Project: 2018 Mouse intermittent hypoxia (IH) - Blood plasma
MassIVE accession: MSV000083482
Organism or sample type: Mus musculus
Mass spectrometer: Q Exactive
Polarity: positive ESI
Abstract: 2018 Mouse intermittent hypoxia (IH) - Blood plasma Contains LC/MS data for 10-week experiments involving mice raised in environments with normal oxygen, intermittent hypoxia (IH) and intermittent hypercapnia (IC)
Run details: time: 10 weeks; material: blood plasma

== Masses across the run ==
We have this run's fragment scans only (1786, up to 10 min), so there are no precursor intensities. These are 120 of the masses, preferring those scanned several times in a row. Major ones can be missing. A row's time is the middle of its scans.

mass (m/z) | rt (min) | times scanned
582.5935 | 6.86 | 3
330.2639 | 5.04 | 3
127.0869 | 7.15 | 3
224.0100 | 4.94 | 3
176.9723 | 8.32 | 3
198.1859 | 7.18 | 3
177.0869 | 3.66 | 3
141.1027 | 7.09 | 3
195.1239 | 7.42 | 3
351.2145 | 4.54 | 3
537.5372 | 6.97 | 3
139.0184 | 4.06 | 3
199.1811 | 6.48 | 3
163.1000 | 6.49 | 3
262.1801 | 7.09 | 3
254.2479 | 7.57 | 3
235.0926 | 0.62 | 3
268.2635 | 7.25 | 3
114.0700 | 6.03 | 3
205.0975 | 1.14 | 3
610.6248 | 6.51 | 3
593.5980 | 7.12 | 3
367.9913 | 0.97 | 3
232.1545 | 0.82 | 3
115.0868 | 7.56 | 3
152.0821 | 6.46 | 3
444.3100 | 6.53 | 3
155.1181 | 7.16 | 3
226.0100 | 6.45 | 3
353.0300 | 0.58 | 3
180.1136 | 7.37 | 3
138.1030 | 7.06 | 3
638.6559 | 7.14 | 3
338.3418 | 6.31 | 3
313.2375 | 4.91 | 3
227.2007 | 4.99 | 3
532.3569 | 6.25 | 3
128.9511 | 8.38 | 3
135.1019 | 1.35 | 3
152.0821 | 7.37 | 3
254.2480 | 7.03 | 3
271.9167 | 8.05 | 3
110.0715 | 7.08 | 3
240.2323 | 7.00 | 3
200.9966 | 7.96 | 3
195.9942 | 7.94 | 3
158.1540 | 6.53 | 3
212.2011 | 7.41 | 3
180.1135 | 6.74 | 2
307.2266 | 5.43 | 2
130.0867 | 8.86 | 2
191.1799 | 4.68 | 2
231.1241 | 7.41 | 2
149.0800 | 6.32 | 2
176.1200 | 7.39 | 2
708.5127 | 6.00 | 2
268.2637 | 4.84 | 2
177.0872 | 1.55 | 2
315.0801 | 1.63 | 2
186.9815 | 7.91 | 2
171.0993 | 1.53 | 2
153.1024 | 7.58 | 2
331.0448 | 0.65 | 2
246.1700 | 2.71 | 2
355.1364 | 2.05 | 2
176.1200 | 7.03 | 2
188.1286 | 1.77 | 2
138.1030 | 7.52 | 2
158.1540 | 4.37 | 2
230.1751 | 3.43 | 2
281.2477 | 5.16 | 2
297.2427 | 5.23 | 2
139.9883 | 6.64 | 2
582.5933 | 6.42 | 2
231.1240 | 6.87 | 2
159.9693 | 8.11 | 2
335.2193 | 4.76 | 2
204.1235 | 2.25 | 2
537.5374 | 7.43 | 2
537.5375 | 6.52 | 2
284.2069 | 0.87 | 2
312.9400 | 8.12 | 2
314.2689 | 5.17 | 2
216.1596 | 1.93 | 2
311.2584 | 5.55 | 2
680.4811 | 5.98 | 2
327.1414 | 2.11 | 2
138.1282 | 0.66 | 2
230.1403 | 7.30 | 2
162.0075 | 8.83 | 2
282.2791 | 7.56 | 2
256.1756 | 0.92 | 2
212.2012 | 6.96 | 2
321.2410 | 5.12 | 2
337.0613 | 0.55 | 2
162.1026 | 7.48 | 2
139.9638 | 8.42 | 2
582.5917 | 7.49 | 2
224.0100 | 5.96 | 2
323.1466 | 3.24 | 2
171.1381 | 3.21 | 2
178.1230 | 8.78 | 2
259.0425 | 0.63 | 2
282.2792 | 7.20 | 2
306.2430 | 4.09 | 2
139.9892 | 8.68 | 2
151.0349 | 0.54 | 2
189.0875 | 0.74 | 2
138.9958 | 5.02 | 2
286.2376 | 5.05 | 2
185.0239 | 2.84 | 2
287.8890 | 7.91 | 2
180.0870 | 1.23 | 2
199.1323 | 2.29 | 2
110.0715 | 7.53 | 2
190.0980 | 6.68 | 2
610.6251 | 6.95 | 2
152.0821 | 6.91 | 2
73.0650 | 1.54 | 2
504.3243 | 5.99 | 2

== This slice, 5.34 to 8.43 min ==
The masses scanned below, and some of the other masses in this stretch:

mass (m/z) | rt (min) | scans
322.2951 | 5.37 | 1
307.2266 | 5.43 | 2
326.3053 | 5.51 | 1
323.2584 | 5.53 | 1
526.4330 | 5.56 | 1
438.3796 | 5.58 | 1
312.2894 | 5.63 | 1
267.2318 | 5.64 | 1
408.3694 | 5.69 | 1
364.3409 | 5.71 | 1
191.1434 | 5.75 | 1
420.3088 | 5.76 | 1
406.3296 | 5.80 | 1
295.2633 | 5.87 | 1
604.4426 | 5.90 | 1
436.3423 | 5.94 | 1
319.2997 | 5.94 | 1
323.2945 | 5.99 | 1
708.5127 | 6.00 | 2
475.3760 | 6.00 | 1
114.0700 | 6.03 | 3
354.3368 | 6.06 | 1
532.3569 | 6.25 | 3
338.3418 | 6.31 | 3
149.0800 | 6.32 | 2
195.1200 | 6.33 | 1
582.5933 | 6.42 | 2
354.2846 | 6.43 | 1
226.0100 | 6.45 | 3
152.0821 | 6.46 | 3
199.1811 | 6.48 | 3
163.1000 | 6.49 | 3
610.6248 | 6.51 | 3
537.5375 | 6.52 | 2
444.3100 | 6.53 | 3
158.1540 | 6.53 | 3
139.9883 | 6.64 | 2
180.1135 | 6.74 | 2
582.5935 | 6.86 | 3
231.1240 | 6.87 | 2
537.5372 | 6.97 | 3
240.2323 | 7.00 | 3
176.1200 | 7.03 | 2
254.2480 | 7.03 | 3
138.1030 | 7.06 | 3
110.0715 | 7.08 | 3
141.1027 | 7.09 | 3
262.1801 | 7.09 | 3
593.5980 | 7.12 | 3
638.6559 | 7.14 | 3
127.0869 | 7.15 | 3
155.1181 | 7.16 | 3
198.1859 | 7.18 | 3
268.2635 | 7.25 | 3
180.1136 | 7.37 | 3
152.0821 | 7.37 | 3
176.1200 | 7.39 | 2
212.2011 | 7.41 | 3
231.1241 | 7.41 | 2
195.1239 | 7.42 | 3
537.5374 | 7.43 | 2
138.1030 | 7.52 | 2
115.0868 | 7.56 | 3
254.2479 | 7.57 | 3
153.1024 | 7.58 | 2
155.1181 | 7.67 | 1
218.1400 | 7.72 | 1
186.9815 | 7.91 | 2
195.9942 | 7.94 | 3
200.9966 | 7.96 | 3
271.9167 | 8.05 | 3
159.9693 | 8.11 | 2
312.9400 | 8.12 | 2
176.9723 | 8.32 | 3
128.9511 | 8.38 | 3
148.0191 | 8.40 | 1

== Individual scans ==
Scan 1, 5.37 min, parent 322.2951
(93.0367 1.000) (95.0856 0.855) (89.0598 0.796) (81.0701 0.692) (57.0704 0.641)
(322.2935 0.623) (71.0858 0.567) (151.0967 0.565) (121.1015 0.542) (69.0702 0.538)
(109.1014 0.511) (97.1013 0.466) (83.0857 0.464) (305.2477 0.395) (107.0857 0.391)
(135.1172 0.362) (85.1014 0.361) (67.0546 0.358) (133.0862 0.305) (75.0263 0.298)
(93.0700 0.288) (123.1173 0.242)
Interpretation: Low-mass fragments fit 151.0967 C6H15O4+, 121.1015 C9H13+, 109.1014 C8H13+, 107.0857 C8H11+, 97.1013 C7H13+, 95.0856 C7H11+, 93.0700 C7H9+, 89.0598 C4H9O2+, 85.1014 C6H13+, 83.0857 C6H11+, 81.0701 C6H9+, 71.0858 C5H11+, 69.0702 C5H9+, 67.0546 C5H7+, 57.0704 C4H9+. Often a marker: 89.0598 (polyethylene glycol unit); isomers are possible.

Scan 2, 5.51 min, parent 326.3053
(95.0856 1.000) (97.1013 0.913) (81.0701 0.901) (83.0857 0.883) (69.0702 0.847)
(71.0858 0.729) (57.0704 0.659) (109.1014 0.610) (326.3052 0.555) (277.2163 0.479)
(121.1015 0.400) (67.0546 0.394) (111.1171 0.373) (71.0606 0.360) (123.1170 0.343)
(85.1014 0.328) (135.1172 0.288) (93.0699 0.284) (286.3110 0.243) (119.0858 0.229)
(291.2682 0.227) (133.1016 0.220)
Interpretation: Ion formula C20H40NO2+; adduct and structure open. Estimated probability 1.00.
Assigned peaks: m/z 57.0704 C4H9+; m/z 67.0546 C5H7+; m/z 69.0702 C5H9+; m/z 71.0858 C5H11+; m/z 81.0701 C6H9+; m/z 83.0857 C6H11+; m/z 85.1014 C6H13+; m/z 93.0699 C7H9+; m/z 95.0856 C7H11+; m/z 97.1013 C7H13+; m/z 109.1014 C8H13+; m/z 111.1171 C8H15+; m/z 119.0858 C9H11+; m/z 121.1015 C9H13+; m/z 123.1170 C9H15+; m/z 133.1016 C10H13+; m/z 135.1172 C10H15+; m/z 291.2682 C20H35O+; m/z 326.3052 C20H40NO2+ precursor

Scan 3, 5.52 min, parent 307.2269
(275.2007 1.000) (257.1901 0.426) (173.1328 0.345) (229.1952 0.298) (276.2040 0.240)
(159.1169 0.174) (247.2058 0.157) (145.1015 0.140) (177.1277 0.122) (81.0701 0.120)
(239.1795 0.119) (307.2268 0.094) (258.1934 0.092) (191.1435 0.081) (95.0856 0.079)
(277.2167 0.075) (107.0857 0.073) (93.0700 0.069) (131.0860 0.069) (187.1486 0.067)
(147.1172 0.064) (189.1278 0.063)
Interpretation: Ion formula C19H31O3+; adduct and structure open. Estimated probability 1.00.
Assigned peaks: m/z 81.0701 C6H9+; m/z 93.0700 C7H9+; m/z 95.0856 C7H11+; m/z 107.0857 C8H11+; m/z 131.0860 C10H11+; m/z 145.1015 C11H13+; m/z 147.1172 C11H15+; m/z 159.1169 C12H15+; m/z 173.1328 C13H17+; m/z 177.1277 C12H17O+; m/z 187.1486 C14H19+; m/z 189.1278 C13H17O+; m/z 191.1435 C13H19O+; m/z 229.1952 C17H25+; m/z 239.1795 C18H23+; m/z 247.2058 C17H27O+; m/z 257.1901 C18H25O+; m/z 275.2007 C18H27O2+; m/z 277.2167 C18H29O2+; m/z 307.2268 C19H31O3+ precursor
Chance of each structure for C19H30O3 [M+H]+: CCC=CCC1=C(CCCCCCCC(=O)OC)CCC1=O (in silico): 0.08; CCCCC=CC1=C(CCCCCCC(=O)OC)C(=O)CC1: 0.05; CCCC=CC1=C(CCCCCCCC(=O)OC)C(=O)CC1: 0.05; none of these: 0.82

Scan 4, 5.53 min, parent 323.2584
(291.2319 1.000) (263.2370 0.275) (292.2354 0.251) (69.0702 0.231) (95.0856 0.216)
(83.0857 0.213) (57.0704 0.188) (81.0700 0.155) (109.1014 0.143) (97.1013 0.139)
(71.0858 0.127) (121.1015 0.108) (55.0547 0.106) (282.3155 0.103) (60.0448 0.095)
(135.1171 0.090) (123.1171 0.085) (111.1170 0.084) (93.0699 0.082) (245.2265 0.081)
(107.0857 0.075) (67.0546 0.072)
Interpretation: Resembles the [M+H-H2O]+ spectrum of FA 18:1;O methyl ester (m/z 295.2632); the precursor differs by +CO. Ion formula C20H35O3+. The scaffold is a hypothesis.
Assigned peaks: m/z 55.0547 C4H7+; m/z 57.0704 C4H9+; m/z 67.0546 C5H7+; m/z 69.0702 C5H9+; m/z 71.0858 C5H11+; m/z 81.0700 C6H9+; m/z 83.0857 C6H11+; m/z 93.0699 C7H9+; m/z 95.0856 C7H11+; m/z 97.1013 C7H13+; m/z 107.0857 C8H11+; m/z 109.1014 C8H13+; m/z 111.1170 C8H15+; m/z 121.1015 C9H13+; m/z 123.1171 C9H15+; m/z 135.1171 C10H15+; m/z 245.2265 C18H29+; m/z 263.2370 C18H31O+; m/z 291.2319 C19H31O2+

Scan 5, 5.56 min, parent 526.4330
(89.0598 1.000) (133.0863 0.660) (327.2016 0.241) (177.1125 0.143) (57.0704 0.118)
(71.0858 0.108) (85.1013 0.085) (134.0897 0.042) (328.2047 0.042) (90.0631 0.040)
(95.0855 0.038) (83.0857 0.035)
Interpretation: Ion C27H60NO8+, likely [M+NH4]+ of C27H56O8; structure open. Estimated probability 0.96. Likely class: Organooxygen compounds.
Assigned peaks: m/z 57.0704 C4H9+; m/z 71.0858 C5H11+; m/z 85.1013 C6H13+; m/z 327.2016 C14H31O8+
Chance of each structure for C27H56O8 [M+NH4]+: CCCCCCCCCCCCCOCCOCCOCCOCCOCCOCCOCCO: 0.19; CCCCCCCCCCCC(C)OCCOCCOCCOCCOCCOCCOCCO (in silico): 0.10; none of these: 0.71

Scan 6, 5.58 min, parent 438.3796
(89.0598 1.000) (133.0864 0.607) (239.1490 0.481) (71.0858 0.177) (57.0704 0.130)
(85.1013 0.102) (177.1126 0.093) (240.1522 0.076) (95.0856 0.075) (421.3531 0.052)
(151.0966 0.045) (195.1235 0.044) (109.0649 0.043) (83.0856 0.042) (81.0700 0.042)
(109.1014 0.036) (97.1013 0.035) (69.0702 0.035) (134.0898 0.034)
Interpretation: Ion C23H52NO6+, likely [M+NH4]+ of C23H48O6; structure open. Estimated probability 0.96. Likely class: Organooxygen compounds.
Assigned peaks: m/z 57.0704 C4H9+; m/z 71.0858 C5H11+; m/z 81.0700 C6H9+; m/z 83.0856 C6H11+; m/z 85.1013 C6H13+; m/z 95.0856 C7H11+; m/z 109.0649 C7H9O+; m/z 151.0966 C6H15O4+; m/z 195.1235 C8H19O5+; m/z 239.1490 C10H23O6+; m/z 421.3531 C23H49O6+

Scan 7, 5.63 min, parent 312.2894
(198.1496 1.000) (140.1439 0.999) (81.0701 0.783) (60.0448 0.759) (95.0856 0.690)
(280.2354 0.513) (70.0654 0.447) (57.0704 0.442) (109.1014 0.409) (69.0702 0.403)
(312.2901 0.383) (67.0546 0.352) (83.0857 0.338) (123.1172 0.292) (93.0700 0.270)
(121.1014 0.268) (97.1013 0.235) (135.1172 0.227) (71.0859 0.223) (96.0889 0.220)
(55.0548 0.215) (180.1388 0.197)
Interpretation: Ion formula C19H38NO2+; adduct and structure open. This scan alone may not settle the call. Estimated probability 0.94.
Assigned peaks: m/z 55.0548 C4H7+; m/z 57.0704 C4H9+; m/z 60.0448 C2H6NO+; m/z 67.0546 C5H7+; m/z 69.0702 C5H9+; m/z 70.0654 C4H8N+; m/z 71.0859 C5H11+; m/z 81.0701 C6H9+; m/z 83.0857 C6H11+; m/z 93.0700 C7H9+; m/z 95.0856 C7H11+; m/z 97.1013 C7H13+; m/z 109.1014 C8H13+; m/z 121.1014 C9H13+; m/z 123.1172 C9H15+; m/z 135.1172 C10H15+; m/z 140.1439 C9H18N+; m/z 198.1496 C11H20NO2+; m/z 312.2901 C19H38NO2+ precursor

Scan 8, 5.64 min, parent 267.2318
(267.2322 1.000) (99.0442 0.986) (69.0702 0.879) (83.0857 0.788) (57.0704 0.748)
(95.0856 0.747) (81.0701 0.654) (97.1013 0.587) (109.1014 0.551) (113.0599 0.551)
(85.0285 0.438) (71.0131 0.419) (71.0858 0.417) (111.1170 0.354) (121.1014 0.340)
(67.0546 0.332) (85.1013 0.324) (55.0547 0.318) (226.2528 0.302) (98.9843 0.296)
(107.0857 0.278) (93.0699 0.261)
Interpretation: Ion formula C17H31O2+; adduct and structure open. Estimated probability 0.99.
Assigned peaks: m/z 55.0547 C4H7+; m/z 57.0704 C4H9+; m/z 67.0546 C5H7+; m/z 69.0702 C5H9+; m/z 71.0131 C3H3O2+; m/z 71.0858 C5H11+; m/z 81.0701 C6H9+; m/z 83.0857 C6H11+; m/z 85.0285 C4H5O2+; m/z 85.1013 C6H13+; m/z 93.0699 C7H9+; m/z 95.0856 C7H11+; m/z 97.1013 C7H13+; m/z 99.0442 C5H7O2+; m/z 107.0857 C8H11+; m/z 109.1014 C8H13+; m/z 111.1170 C8H15+; m/z 113.0599 C6H9O2+; m/z 121.1014 C9H13+; m/z 267.2322 C17H31O2+ precursor

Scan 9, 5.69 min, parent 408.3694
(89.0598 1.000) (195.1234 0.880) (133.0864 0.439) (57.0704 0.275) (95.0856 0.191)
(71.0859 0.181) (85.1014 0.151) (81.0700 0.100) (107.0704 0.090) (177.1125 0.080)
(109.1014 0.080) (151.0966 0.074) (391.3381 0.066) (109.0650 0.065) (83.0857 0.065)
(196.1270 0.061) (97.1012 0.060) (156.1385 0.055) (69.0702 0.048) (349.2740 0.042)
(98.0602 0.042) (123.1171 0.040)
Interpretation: Ion C22H50NO5+, likely [M+NH4]+ of C22H46O5; structure open. Estimated probability 0.92.
Assigned peaks: m/z 57.0704 C4H9+; m/z 69.0702 C5H9+; m/z 71.0859 C5H11+; m/z 81.0700 C6H9+; m/z 83.0857 C6H11+; m/z 85.1014 C6H13+; m/z 95.0856 C7H11+; m/z 97.1012 C7H13+; m/z 107.0704 C4H11O3+; m/z 109.0650 C7H9O+; m/z 109.1014 C8H13+; m/z 123.1171 C9H15+; m/z 151.0966 C6H15O4+; m/z 156.1385 C9H18NO+; m/z 195.1234 C8H19O5+
Chance of each structure for C22H46O5 [M+NH4]+: 2-[2-[2-(2-tetradecoxyethoxy)ethoxy]ethoxy]ethanol, CCCCCCCCCCCCCCOCCOCCOCCOCCO: 0.44; none of these: 0.56

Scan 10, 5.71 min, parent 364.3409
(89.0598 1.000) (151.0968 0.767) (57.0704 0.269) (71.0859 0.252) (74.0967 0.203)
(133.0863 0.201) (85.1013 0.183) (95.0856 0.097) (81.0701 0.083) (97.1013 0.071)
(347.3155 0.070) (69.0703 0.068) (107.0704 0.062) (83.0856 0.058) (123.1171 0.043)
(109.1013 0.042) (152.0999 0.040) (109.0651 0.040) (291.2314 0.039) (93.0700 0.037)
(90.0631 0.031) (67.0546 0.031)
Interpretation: Ion formula C20H46NO4+; adduct and structure open. Estimated probability 0.99. Likely class: Organooxygen compounds.
Assigned peaks: m/z 57.0704 C4H9+; m/z 69.0703 C5H9+; m/z 71.0859 C5H11+; m/z 81.0701 C6H9+; m/z 83.0856 C6H11+; m/z 85.1013 C6H13+; m/z 95.0856 C7H11+; m/z 97.1013 C7H13+; m/z 107.0704 C4H11O3+; m/z 109.1013 C8H13+; m/z 123.1171 C9H15+; m/z 151.0968 C6H15O4+; m/z 347.3155 C20H43O4+

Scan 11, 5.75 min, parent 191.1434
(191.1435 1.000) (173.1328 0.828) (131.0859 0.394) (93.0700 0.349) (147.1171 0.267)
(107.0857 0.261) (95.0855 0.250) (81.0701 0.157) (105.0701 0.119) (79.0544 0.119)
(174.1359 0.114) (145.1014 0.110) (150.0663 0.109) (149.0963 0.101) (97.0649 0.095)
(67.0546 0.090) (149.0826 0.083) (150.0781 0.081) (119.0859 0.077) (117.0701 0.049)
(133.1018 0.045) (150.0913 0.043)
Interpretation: Ion formula C13H19O+; adduct and structure open. Estimated probability 1.00.
Assigned peaks: m/z 67.0546 C5H7+; m/z 79.0544 C6H7+; m/z 81.0701 C6H9+; m/z 93.0700 C7H9+; m/z 95.0855 C7H11+; m/z 97.0649 C6H9O+; m/z 105.0701 C8H9+; m/z 107.0857 C8H11+; m/z 117.0701 C9H9+; m/z 119.0859 C9H11+; m/z 131.0859 C10H11+; m/z 133.1018 C10H13+; m/z 145.1014 C11H13+; m/z 147.1171 C11H15+; m/z 149.0963 C10H13O+; m/z 173.1328 C13H17+; m/z 191.1435 C13H19O+ precursor

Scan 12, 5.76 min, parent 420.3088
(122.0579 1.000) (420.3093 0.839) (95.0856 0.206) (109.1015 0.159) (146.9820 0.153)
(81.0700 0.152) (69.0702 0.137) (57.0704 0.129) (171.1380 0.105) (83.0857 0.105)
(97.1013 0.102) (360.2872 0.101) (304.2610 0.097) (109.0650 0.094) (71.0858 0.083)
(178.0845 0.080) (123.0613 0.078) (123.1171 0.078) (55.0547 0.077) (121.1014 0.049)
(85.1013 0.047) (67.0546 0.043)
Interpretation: Ion formula C23H43NNaO4+; adduct and structure open. Another ion of the same compound would help confirm this. Estimated probability 0.91.
Assigned peaks: m/z 55.0547 C4H7+; m/z 57.0704 C4H9+; m/z 67.0546 C5H7+; m/z 69.0702 C5H9+; m/z 71.0858 C5H11+; m/z 81.0700 C6H9+; m/z 83.0857 C6H11+; m/z 85.1013 C6H13+; m/z 95.0856 C7H11+; m/z 97.1013 C7H13+; m/z 109.0650 C7H9O+; m/z 109.1015 C8H13+; m/z 121.1014 C9H13+; m/z 122.0579 C5H9NNaO+; m/z 123.1171 C9H15+; m/z 171.1380 C10H19O2+; m/z 178.0845 C8H13NNaO2+; m/z 304.2610 C18H35NNaO+; m/z 360.2872 C21H39NNaO2+; m/z 420.3093 C23H43NNaO4+ precursor

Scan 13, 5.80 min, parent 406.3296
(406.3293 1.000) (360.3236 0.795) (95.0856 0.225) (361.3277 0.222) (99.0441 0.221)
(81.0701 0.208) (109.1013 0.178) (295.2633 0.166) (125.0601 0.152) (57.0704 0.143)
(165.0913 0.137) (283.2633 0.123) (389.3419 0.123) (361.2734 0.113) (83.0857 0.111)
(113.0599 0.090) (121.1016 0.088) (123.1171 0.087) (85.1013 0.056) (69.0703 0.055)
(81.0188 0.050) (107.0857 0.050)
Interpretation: Ion C23H45NNaO3+, likely [M+Na]+ of C23H45NO3; structure open. Another ion of the same compound would help confirm this. Estimated probability 0.90.
Assigned peaks: m/z 57.0704 C4H9+; m/z 69.0703 C5H9+; m/z 81.0701 C6H9+; m/z 83.0857 C6H11+; m/z 85.1013 C6H13+; m/z 95.0856 C7H11+; m/z 99.0441 C5H7O2+; m/z 107.0857 C8H11+; m/z 109.1013 C8H13+; m/z 113.0599 C6H9O2+; m/z 121.1016 C9H13+; m/z 123.1171 C9H15+; m/z 125.0601 C7H9O2+; m/z 165.0913 C10H13O2+; m/z 283.2633 C18H35O2+; m/z 295.2633 C19H35O2+; m/z 360.3236 C22H43NNaO+; m/z 406.3293 C23H45NNaO3+ precursor

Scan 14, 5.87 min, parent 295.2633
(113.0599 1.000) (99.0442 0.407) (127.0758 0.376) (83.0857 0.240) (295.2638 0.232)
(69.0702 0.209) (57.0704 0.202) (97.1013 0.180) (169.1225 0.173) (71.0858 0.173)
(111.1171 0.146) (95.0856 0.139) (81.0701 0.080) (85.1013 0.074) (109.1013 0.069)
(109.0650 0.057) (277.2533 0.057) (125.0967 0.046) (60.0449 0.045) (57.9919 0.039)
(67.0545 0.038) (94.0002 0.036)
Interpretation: Ion formula C19H35O2+; adduct and structure open. Estimated probability 1.00.
Assigned peaks: m/z 57.0704 C4H9+; m/z 69.0702 C5H9+; m/z 71.0858 C5H11+; m/z 81.0701 C6H9+; m/z 83.0857 C6H11+; m/z 85.1013 C6H13+; m/z 95.0856 C7H11+; m/z 97.1013 C7H13+; m/z 99.0442 C5H7O2+; m/z 109.0650 C7H9O+; m/z 109.1013 C8H13+; m/z 111.1171 C8H15+; m/z 113.0599 C6H9O2+; m/z 125.0967 C8H13O+; m/z 127.0758 C7H11O2+; m/z 169.1225 C10H17O2+; m/z 277.2533 C19H33O+; m/z 295.2638 C19H35O2+ precursor

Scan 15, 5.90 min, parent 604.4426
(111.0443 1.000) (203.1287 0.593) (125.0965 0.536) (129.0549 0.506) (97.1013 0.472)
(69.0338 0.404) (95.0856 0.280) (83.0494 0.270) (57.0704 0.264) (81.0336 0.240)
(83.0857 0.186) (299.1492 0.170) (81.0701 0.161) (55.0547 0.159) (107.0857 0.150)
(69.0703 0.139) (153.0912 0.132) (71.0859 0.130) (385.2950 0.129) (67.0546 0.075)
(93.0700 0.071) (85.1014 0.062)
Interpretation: Ion C32H62NO9+, likely [M+NH4]+ of C32H58O9; structure open. Estimated probability 1.00.
Assigned peaks: m/z 55.0547 C4H7+; m/z 57.0704 C4H9+; m/z 67.0546 C5H7+; m/z 69.0338 C4H5O+; m/z 69.0703 C5H9+; m/z 71.0859 C5H11+; m/z 81.0336 C5H5O+; m/z 81.0701 C6H9+; m/z 83.0494 C5H7O+; m/z 83.0857 C6H11+; m/z 85.1014 C6H13+; m/z 93.0700 C7H9+; m/z 95.0856 C7H11+; m/z 97.1013 C7H13+; m/z 107.0857 C8H11+; m/z 111.0443 C6H7O2+; m/z 125.0965 C8H13O+; m/z 129.0549 C6H9O3+; m/z 153.0912 C9H13O2+; m/z 203.1287 C10H19O4+; m/z 299.1492 C15H23O6+; m/z 385.2950 C22H41O5+

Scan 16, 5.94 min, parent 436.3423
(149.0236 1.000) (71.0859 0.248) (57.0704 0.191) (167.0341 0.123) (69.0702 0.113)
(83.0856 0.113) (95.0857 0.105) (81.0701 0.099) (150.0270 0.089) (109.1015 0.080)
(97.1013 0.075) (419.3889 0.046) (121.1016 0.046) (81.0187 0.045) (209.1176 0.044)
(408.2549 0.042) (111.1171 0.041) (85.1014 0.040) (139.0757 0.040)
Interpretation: Ion C26H46NO4+, likely [M+NH4]+ of C26H42O4; structure open. Estimated probability 1.00. Likely class: Benzene and substituted derivatives.
Assigned peaks: m/z 57.0704 C4H9+; m/z 69.0702 C5H9+; m/z 71.0859 C5H11+; m/z 81.0701 C6H9+; m/z 83.0856 C6H11+; m/z 85.1014 C6H13+; m/z 95.0857 C7H11+; m/z 97.1013 C7H13+; m/z 109.1015 C8H13+; m/z 111.1171 C8H15+; m/z 121.1016 C9H13+; m/z 139.0757 C8H11O2+; m/z 149.0236 C8H5O3+; m/z 167.0341 C8H7O4+; m/z 209.1176 C12H17O3+
Chance of each structure for C26H42O4 [M+NH4]+: Diisononyl phthalate, CC(C)CCCCCCOC(=O)c1ccccc1C(=O)OCCCCCCC(C)C: 0.46; none of these: 0.54

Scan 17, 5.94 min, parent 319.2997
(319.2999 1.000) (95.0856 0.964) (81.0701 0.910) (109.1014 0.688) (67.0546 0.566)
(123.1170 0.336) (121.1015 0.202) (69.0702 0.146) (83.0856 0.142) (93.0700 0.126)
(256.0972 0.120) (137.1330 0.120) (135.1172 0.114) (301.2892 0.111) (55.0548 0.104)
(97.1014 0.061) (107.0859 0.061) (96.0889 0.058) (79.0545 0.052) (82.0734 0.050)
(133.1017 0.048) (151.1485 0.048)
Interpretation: Ion formula C22H39O+; adduct and structure open. Estimated probability 1.00. Likely class: Fatty Acyls.
Assigned peaks: m/z 55.0548 C4H7+; m/z 67.0546 C5H7+; m/z 69.0702 C5H9+; m/z 79.0545 C6H7+; m/z 81.0701 C6H9+; m/z 83.0856 C6H11+; m/z 93.0700 C7H9+; m/z 95.0856 C7H11+; m/z 97.1014 C7H13+; m/z 107.0859 C8H11+; m/z 109.1014 C8H13+; m/z 121.1015 C9H13+; m/z 123.1170 C9H15+; m/z 133.1017 C10H13+; m/z 135.1172 C10H15+; m/z 137.1330 C10H17+; m/z 151.1485 C11H19+; m/z 301.2892 C22H37+; m/z 319.2999 C22H39O+ precursor

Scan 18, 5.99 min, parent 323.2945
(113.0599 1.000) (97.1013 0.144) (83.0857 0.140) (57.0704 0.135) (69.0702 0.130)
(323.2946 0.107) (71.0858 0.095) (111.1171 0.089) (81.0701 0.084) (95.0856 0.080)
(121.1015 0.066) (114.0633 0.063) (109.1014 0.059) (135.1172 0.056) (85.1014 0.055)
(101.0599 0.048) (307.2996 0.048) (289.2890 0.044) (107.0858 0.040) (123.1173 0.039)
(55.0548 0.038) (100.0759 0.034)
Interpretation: Ion formula C21H39O2+; adduct and structure open. Estimated probability 1.00.
Assigned peaks: m/z 57.0704 C4H9+; m/z 69.0702 C5H9+; m/z 71.0858 C5H11+; m/z 81.0701 C6H9+; m/z 83.0857 C6H11+; m/z 85.1014 C6H13+; m/z 95.0856 C7H11+; m/z 97.1013 C7H13+; m/z 101.0599 C5H9O2+; m/z 109.1014 C8H13+; m/z 111.1171 C8H15+; m/z 113.0599 C6H9O2+; m/z 121.1015 C9H13+; m/z 135.1172 C10H15+; m/z 323.2946 C21H39O2+ precursor

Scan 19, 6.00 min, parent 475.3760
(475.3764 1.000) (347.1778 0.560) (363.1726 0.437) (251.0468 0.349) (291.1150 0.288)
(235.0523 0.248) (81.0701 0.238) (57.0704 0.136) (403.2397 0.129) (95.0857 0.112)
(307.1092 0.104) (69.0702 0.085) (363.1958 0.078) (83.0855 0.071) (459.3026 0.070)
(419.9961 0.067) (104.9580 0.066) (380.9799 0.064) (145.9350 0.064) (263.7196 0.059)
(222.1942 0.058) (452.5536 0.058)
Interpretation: Ion formula C28H52NaO4+; adduct and structure open. Another ion of the same compound would help confirm this.

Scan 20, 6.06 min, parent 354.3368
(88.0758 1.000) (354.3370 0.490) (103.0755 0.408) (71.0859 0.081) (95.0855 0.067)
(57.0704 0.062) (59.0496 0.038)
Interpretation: Ion C22H44NO2+, likely [M+H]+ of C22H43NO2; structure open. Estimated probability 0.86.
Assigned peaks: m/z 57.0704 C4H9+; m/z 71.0859 C5H11+; m/z 88.0758 C4H10NO+; m/z 95.0855 C7H11+; m/z 103.0755 C5H11O2+; m/z 354.3370 C22H44NO2+ precursor
Chance of each structure for C22H43NO2 [M+H]+: 1-morpholin-4-yloctadecan-1-one, CCCCCCCCCCCCCCCCCC(=O)N1CCOCC1: 0.26; none of these: 0.74

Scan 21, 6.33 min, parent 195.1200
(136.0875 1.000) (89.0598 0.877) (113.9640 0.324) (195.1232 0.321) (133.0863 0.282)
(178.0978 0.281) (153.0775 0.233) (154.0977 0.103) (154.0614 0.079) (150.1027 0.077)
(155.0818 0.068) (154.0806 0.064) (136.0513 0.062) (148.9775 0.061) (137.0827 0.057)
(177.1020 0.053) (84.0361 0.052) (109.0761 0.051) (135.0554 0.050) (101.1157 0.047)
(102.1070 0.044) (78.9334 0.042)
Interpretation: Unassigned.

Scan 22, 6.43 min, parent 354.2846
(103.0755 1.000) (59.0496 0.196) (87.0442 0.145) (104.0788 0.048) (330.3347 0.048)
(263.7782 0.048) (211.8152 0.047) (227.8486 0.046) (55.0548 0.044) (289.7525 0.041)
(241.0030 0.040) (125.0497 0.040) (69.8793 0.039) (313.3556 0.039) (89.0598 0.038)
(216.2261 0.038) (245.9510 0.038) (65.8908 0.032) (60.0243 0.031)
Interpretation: Low-mass fragments fit 103.0755 C5H11O2+, 87.0442 C4H7O2+, 59.0496 C3H7O+.

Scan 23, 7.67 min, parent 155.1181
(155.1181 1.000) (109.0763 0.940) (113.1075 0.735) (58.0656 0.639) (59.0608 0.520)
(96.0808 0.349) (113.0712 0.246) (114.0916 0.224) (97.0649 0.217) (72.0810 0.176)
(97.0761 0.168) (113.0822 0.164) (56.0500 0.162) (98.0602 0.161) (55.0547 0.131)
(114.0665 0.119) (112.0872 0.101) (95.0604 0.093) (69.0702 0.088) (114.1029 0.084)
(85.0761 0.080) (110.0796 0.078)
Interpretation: Ion C8H15N2O+, likely [M+H]+ of C8H14N2O; structure open. Estimated probability 0.76.
Assigned peaks: m/z 55.0547 C4H7+; m/z 56.0500 C3H6N+; m/z 58.0656 C3H8N+; m/z 59.0608 C2H7N2+; m/z 69.0702 C5H9+; m/z 72.0810 C4H10N+; m/z 85.0761 C4H9N2+; m/z 95.0604 C5H7N2+; m/z 96.0808 C6H10N+; m/z 97.0649 C6H9O+; m/z 97.0761 C5H9N2+; m/z 98.0602 C5H8NO+; m/z 109.0763 C6H9N2+; m/z 113.0712 C5H9N2O+; m/z 113.1075 C6H13N2+; m/z 114.0916 C6H12NO+; m/z 155.1181 C8H15N2O+ precursor

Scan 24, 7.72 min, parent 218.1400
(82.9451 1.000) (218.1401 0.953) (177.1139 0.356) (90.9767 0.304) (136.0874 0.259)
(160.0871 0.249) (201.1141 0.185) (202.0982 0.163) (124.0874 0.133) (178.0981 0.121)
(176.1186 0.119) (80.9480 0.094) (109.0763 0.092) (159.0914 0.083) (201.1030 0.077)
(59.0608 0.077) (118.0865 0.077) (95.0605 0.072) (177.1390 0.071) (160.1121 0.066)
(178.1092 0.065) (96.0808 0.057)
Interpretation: Best ion formula, uncertain: C11H16N5+. Another ion of the same compound would help confirm this.

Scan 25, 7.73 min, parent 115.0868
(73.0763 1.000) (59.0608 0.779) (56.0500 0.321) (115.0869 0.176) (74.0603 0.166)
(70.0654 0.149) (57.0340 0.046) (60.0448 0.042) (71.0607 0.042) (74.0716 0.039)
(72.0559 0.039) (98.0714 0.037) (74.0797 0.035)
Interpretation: Ion C5H11N2O+, likely [M+H]+ of C5H10N2O; structure open. Estimated probability 0.88.
Assigned peaks: m/z 56.0500 C3H6N+; m/z 57.0340 C3H5O+; m/z 59.0608 C2H7N2+; m/z 60.0448 C2H6NO+; m/z 70.0654 C4H8N+; m/z 71.0607 C3H7N2+; m/z 73.0763 C3H9N2+; m/z 74.0603 C3H8NO+; m/z 115.0869 C5H11N2O+ precursor
Chance of each structure for C5H10N2O [M+H]+: N-(1-aminopropylidene)acetamide, CCC(N)=NC(C)=O: 0.12; N-ethanimidoyl-N-methylacetamide, CC(=N)N(C)C(C)=O: 0.05; none of these: 0.83

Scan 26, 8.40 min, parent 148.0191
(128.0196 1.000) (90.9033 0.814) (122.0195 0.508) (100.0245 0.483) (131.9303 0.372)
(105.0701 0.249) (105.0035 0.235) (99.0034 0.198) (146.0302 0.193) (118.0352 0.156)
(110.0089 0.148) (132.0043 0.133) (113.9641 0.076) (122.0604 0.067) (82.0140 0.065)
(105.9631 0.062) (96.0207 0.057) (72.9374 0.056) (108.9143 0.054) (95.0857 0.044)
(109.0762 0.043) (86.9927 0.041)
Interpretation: Unassigned.

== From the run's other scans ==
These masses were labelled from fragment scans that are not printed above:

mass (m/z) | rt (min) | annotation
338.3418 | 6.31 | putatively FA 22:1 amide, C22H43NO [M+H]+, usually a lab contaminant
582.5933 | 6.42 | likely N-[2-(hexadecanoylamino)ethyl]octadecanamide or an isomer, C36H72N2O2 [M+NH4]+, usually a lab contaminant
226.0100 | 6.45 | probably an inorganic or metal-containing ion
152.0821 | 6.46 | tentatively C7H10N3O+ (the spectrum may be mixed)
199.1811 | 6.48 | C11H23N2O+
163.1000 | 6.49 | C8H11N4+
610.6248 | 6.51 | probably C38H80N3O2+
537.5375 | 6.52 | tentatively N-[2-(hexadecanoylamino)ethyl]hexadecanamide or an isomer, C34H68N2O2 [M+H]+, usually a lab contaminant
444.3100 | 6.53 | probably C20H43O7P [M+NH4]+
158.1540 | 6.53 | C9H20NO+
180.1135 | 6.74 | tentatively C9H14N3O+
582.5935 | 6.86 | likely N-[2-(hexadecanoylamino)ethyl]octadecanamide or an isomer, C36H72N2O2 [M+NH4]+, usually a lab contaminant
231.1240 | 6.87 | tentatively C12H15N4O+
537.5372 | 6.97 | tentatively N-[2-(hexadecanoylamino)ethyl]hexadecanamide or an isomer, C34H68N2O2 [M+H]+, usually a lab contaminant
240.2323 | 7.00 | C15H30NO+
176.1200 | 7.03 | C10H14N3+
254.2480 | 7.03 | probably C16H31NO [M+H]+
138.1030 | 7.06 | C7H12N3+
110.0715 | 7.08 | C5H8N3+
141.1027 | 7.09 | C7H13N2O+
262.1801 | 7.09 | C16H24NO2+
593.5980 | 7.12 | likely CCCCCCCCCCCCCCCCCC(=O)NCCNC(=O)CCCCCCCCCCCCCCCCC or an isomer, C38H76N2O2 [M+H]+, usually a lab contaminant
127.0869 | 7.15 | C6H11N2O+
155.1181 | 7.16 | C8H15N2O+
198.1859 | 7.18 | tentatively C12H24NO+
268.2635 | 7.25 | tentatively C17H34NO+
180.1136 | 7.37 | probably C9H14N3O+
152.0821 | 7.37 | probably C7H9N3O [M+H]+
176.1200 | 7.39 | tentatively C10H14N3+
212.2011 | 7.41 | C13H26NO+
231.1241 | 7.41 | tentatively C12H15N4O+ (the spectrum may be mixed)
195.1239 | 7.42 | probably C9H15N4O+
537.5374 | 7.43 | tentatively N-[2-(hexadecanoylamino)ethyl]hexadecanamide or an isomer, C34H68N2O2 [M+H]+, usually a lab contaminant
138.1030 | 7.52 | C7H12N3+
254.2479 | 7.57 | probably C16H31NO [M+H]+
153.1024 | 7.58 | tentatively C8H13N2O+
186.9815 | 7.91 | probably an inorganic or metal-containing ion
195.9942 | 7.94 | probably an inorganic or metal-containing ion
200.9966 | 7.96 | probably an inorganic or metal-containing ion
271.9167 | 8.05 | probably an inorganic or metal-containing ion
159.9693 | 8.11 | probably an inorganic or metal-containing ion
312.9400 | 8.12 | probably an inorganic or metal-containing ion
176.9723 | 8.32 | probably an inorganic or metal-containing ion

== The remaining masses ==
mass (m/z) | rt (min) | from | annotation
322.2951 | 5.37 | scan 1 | unknown
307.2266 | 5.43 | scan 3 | C19H31O3+
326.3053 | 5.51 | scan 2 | C20H40NO2+
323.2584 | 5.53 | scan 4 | C20H35O3+
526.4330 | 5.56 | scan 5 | probably C27H56O8 [M+NH4]+
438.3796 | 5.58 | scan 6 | probably C23H48O6 [M+NH4]+
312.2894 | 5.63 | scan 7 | probably C19H38NO2+
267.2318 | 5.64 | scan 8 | C17H31O2+
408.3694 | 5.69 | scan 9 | probably C22H46O5 [M+NH4]+
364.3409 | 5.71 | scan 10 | C20H46NO4+
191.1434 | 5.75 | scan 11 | C13H19O+
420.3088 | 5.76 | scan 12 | probably C23H43NNaO4+
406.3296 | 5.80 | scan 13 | probably C23H45NO3 [M+Na]+
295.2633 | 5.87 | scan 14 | C19H35O2+
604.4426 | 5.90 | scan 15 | probably C32H58O9 [M+NH4]+
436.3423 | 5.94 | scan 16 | probably C26H42O4 [M+NH4]+
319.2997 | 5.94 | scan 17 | C22H39O+
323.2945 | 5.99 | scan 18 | C21H39O2+
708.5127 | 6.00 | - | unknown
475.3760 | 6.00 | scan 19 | probably C28H52NaO4+
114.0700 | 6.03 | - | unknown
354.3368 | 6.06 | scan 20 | probably C22H43NO2 [M+H]+
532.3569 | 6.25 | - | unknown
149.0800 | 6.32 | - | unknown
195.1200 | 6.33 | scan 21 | unknown
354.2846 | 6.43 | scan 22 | unknown
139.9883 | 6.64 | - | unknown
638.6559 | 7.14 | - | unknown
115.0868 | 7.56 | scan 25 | probably C5H10N2O [M+H]+
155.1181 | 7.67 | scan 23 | probably C8H14N2O [M+H]+
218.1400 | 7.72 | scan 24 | tentatively C11H16N5+
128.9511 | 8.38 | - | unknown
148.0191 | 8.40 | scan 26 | unknown